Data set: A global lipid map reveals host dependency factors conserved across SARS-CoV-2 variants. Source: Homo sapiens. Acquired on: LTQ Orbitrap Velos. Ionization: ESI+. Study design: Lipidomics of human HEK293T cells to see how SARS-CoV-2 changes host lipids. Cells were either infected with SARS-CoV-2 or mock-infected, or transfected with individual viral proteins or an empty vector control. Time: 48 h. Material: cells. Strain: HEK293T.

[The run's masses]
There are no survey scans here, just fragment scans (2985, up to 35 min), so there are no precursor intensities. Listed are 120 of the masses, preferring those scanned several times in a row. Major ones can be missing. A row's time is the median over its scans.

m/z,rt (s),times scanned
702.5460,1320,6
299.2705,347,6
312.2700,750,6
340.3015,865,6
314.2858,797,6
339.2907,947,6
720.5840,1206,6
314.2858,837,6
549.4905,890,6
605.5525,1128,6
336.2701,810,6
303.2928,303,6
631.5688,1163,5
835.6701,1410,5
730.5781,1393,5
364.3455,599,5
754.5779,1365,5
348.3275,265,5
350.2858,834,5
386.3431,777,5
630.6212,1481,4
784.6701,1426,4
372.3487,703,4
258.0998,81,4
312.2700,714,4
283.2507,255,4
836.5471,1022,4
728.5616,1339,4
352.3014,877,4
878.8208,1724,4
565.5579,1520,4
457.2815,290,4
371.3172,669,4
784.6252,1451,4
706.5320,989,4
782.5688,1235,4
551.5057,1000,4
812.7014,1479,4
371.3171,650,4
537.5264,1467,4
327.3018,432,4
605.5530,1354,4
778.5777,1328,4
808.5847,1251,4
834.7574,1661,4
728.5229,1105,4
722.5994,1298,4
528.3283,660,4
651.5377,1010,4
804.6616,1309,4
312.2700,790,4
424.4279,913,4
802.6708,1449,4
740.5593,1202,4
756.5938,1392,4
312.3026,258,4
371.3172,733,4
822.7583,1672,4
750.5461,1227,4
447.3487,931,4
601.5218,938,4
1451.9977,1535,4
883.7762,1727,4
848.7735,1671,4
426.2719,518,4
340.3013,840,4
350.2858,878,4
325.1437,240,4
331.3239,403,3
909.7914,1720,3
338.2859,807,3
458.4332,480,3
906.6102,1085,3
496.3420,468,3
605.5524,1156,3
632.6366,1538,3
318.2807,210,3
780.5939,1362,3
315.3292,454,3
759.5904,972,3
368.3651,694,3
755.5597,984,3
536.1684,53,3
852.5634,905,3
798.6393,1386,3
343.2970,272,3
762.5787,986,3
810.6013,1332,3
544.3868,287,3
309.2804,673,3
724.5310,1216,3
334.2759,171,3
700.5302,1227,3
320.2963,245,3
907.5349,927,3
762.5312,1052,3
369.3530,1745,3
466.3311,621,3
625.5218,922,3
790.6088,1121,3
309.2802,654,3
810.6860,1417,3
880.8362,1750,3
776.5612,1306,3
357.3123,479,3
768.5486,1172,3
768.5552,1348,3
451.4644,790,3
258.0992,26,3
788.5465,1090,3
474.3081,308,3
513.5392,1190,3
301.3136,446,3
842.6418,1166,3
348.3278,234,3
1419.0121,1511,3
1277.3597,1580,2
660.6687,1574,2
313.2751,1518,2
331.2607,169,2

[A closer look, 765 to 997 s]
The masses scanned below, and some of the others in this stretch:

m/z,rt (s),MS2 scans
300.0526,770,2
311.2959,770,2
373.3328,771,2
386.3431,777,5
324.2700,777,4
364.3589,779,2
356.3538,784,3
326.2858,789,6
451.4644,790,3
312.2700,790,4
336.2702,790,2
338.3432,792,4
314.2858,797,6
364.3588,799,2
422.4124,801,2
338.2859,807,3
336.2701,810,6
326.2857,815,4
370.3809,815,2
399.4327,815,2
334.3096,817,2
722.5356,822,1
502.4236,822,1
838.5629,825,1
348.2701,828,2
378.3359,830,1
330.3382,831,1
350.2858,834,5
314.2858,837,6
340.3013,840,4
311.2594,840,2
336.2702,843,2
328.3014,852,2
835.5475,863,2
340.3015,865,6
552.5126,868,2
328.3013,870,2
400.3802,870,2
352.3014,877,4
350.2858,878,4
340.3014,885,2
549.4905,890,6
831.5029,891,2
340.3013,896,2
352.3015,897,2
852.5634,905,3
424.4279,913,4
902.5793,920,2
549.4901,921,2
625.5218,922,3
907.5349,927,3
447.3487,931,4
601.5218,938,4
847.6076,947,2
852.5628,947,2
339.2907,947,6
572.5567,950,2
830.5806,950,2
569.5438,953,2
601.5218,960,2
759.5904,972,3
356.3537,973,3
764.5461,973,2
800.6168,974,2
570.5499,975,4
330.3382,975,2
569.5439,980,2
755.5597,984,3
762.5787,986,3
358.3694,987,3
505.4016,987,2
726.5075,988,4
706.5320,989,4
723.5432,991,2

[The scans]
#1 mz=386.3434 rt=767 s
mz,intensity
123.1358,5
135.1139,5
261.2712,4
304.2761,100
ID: Tentative composition C26H44NO+. This scan alone may not settle the call.

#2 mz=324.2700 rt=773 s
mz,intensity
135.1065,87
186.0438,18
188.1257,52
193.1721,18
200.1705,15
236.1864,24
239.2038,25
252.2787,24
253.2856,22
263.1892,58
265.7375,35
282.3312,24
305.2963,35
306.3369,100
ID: Tentative composition C23H34N+. This scan alone may not settle the call. Much of the strong signal is not assigned to this ion.

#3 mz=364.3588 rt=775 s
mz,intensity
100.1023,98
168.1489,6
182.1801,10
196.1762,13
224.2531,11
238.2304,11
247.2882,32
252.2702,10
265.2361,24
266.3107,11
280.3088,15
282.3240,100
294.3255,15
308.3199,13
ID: Tentative composition C24H46NO+. This scan alone may not settle the call. Much of the strong signal is not assigned to this ion.

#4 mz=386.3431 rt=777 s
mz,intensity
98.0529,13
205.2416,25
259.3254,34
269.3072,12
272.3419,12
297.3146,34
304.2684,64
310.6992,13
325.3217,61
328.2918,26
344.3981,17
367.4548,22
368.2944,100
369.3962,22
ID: Tentative composition C26H44NO+. This scan alone may not settle the call. Much of the strong signal is not assigned to this ion.

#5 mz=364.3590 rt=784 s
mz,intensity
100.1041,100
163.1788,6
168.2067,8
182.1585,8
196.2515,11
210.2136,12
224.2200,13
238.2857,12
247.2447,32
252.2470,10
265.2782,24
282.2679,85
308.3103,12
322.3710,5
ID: Tentative composition C24H46NO+. This scan alone may not settle the call. Much of the strong signal is not assigned to this ion.

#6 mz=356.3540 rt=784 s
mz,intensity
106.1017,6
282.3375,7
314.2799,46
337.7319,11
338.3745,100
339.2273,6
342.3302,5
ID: Tentative composition C22H46NO2+. Much of the strong signal is not assigned to this ion.

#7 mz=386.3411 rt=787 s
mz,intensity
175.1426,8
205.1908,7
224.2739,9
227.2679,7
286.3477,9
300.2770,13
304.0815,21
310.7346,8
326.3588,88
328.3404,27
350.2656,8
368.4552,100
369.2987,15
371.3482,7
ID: Tentative composition C24H45NNaO+. Another ion of the same compound would help confirm this. Much of the strong signal is not assigned to this ion.

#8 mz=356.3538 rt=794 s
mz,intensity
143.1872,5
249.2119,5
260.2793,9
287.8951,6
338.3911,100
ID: Composition C22H46NO2+; not identified further. Much of the strong signal is not assigned to this ion.

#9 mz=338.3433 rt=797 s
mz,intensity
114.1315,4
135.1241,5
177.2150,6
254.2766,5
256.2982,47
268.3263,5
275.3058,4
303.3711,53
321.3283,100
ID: Composition C22H44NO+; not identified further. This scan alone may not settle the call. Much of the strong signal is not assigned to this ion.

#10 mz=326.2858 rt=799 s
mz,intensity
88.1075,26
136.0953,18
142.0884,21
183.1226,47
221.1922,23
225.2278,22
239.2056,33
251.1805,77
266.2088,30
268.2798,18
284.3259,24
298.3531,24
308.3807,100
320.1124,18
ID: Tentative composition C23H36N+. This scan alone may not settle the call. Much of the strong signal is not assigned to this ion.

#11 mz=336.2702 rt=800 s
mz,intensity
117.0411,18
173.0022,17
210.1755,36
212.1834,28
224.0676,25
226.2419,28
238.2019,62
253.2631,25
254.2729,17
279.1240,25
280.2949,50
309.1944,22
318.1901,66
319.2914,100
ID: Tentative composition C24H34N+. This scan alone may not settle the call. Much of the strong signal is not assigned to this ion.

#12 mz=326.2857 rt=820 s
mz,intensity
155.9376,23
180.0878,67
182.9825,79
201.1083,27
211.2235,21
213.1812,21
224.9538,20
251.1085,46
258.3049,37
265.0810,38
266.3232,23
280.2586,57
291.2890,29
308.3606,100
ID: Tentative composition C23H36N+. This scan alone may not settle the call. Much of the strong signal is not assigned to this ion.

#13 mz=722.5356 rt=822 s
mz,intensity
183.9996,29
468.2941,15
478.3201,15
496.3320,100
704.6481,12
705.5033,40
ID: Tentative composition C38H77NO9P+. This scan alone may not settle the call. Much of the strong signal is not assigned to this ion.

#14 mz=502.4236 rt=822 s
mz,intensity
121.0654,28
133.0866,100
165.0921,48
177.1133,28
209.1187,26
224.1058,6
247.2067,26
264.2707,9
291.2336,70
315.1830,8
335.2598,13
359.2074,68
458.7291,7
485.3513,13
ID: Low-mass fragments fit 165.0921 C10H13O2+, 133.0866 C6H13O3+, 121.0654 C8H9O+. Possible markers: 133.0866 (polyethylene glycol unit).

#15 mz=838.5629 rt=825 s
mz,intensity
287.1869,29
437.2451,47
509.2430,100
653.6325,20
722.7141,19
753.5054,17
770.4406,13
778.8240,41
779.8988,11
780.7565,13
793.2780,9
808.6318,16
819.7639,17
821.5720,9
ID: Tentative composition C46H81NO10P+.

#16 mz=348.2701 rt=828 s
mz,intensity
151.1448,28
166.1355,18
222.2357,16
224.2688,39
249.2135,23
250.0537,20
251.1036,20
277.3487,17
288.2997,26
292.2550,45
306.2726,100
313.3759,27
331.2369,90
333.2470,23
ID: Composition C25H34N+; not identified further. This scan alone may not settle the call. Much of the strong signal is not assigned to this ion.

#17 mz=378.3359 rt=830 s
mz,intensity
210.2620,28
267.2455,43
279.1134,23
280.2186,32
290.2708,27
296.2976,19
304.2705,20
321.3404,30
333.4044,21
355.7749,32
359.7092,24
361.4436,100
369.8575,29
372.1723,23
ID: Composition C22H45NNaO2+; not identified further. Another ion of the same compound would help confirm this. Much of the strong signal is not assigned to this ion.

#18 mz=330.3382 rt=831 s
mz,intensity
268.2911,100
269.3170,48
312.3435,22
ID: Tentative composition C20H44NO2+. Much of the strong signal is not assigned to this ion.

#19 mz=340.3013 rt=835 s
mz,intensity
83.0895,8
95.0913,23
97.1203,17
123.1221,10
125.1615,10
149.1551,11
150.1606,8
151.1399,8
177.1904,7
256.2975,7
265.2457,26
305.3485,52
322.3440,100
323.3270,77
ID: Tentative composition C24H38N+. This scan alone may not settle the call. Much of the strong signal is not assigned to this ion.

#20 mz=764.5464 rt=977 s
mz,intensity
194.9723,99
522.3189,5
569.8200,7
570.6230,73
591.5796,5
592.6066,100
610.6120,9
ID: Tentative composition C40H79NO10P+. This scan alone may not settle the call. Estimated probability 0.72.

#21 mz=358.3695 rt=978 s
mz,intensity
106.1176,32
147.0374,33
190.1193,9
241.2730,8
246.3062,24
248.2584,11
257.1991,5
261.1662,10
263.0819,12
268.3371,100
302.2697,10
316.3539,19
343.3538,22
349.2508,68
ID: Tentative composition C22H48NO2+.

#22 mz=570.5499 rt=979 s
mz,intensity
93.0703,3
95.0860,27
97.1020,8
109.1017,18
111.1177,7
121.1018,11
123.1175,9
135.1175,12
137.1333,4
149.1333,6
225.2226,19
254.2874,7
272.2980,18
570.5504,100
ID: Low-mass fragments fit 149.1333 C11H17+, 137.1333 C10H17+, 135.1175 C10H15+, 123.1175 C9H15+, 121.1018 C9H13+, 111.1177 C8H15+, 109.1017 C8H13+, 97.1020 C7H13+, 95.0860 C7H11+, 93.0703 C7H9+.

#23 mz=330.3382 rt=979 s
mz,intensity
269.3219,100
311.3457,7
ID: Likely formula C20H40O2 ([M+NH4]+, ion C20H44NO2+). Estimated probability 0.74.
Ranked candidates for C20H40O2 [M+NH4]+: eicosanoate, CCCCCCCCCCCCCCCCCCCC(=O)O, p=0.49; ethyl stearate, CCCCCCCCCCCCCCCCCC(=O)OCC, p=0.06; Decyl decanoate, CCCCCCCCCCOC(=O)CCCCCCCCC, p=0.04; something else, p=0.41
Fragment ions: 269.3219 = C19H41+ (loss of CH3NO2)

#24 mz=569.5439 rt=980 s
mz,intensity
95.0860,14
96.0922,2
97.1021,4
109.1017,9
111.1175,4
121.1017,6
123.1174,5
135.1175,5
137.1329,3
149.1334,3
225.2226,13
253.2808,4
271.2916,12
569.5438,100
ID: Low-mass fragments fit 149.1334 C11H17+, 137.1329 C10H17+, 135.1175 C10H15+, 123.1174 C9H15+, 121.1017 C9H13+, 111.1175 C8H15+, 109.1017 C8H13+, 97.1021 C7H13+, 95.0860 C7H11+.

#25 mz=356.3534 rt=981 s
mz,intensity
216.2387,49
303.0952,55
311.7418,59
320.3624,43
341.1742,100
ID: Tentative composition C22H46NO2+.

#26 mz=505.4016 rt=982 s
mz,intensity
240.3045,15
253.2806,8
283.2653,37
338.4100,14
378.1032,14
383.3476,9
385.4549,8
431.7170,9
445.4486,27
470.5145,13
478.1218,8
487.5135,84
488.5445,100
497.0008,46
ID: Tentative composition C30H53N2O4+. This scan alone may not settle the call. Much of the strong signal is not assigned to this ion.

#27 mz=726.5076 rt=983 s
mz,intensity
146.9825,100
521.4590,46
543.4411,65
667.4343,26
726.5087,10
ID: Likely formula C38H74NO8P ([M+Na]+, ion C38H74NNaO8P+). Estimated probability 0.87.
Fragment ions: 146.9825 = C2H5NaO4P+; 521.4590 = C33H61O4+; 543.4411 = C33H60NaO4+; 667.4343 = C35H65NaO8P+ (loss of C3H9N); 726.5087 = C38H74NNaO8P+ precursor

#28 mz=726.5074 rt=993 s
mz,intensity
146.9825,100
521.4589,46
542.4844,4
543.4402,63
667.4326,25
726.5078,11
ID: Likely formula C38H74NO8P ([M+Na]+, ion C38H74NNaO8P+). Estimated probability 0.87. Class: Glycerophospholipids.
Fragment ions: 146.9825 = C2H5NaO4P+; 521.4589 = C33H61O4+; 543.4402 = C33H60NaO4+; 667.4326 = C35H65NaO8P+ (loss of C3H9N); 726.5078 = C38H74NNaO8P+ precursor

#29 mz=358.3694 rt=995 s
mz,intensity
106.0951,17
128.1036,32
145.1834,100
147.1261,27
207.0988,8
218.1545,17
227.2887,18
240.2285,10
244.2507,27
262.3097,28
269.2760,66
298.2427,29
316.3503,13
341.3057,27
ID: Tentative composition C22H48NO2+.

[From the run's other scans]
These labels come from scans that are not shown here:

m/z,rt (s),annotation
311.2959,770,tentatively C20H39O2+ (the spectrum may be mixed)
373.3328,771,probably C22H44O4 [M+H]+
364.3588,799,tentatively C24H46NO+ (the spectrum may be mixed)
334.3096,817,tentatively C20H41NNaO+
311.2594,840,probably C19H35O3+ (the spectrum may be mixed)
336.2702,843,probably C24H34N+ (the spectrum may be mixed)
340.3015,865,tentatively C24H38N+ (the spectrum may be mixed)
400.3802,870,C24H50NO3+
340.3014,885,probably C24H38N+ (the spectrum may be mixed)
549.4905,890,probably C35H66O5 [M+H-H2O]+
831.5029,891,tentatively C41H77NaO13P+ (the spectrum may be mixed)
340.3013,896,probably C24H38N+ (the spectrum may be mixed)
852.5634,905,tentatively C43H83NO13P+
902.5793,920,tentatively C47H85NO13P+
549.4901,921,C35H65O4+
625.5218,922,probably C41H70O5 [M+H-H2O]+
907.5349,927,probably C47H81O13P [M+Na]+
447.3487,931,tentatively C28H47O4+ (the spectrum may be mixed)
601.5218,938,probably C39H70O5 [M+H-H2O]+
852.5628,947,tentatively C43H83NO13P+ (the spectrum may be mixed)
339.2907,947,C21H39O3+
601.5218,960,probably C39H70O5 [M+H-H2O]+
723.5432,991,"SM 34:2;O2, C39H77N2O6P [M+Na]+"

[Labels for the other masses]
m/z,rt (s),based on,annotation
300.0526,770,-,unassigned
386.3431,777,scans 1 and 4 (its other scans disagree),tentatively C26H44NO+
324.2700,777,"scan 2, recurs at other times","tentatively C23H34N+ (the spectrum may be mixed) (perhaps background, or a peak's tail)"
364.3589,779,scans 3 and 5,tentatively C24H46NO+ (the spectrum may be mixed)
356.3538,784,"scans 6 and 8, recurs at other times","tentatively C22H46NO2+ (the spectrum may be mixed) (perhaps background, or a peak's tail)"
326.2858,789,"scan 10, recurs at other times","tentatively C23H36N+ (the spectrum may be mixed) (perhaps background, or a peak's tail)"
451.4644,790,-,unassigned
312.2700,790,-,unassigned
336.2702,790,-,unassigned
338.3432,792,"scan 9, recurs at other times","probably C22H44NO+ (the spectrum may be mixed) (perhaps background, or a peak's tail)"
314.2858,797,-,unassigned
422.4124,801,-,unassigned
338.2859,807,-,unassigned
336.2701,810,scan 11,tentatively C24H34N+ (the spectrum may be mixed)
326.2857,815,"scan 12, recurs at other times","tentatively C23H36N+ (the spectrum may be mixed) (perhaps background, or a peak's tail)"
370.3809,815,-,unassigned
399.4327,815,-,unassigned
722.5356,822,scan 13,tentatively C38H77NO9P+ (the spectrum may be mixed)
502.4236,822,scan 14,unassigned
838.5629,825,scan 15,tentatively C46H81NO10P+
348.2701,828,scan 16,probably C25H34N+ (the spectrum may be mixed)
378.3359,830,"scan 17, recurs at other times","probably C22H45NNaO2+ (the spectrum may be mixed) (perhaps background, or a peak's tail)"
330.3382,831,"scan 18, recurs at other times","tentatively C20H44NO2+ (the spectrum may be mixed) (perhaps background, or a peak's tail)"
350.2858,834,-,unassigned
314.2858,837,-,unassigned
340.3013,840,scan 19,tentatively C24H38N+ (the spectrum may be mixed)
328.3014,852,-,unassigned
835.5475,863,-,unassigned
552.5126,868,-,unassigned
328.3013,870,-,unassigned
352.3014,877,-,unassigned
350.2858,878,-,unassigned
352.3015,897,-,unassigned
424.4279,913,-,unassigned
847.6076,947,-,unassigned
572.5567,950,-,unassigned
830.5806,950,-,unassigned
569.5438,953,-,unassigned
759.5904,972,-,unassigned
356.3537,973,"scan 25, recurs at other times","tentatively C22H46NO2+ (perhaps background, or a peak's tail)"
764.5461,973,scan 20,tentatively C40H79NO10P+
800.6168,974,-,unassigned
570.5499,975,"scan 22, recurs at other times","unassigned (perhaps background, or a peak's tail)"
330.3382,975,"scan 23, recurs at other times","probably C20H40O2 [M+NH4]+ (perhaps background, or a peak's tail)"
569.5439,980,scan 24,unassigned
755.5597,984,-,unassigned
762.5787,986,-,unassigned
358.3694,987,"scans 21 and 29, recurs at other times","tentatively C22H48NO2+ (perhaps background, or a peak's tail)"
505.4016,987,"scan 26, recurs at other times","tentatively C30H53N2O4+ (the spectrum may be mixed) (perhaps background, or a peak's tail)"
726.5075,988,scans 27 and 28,probably C38H74NO8P [M+Na]+
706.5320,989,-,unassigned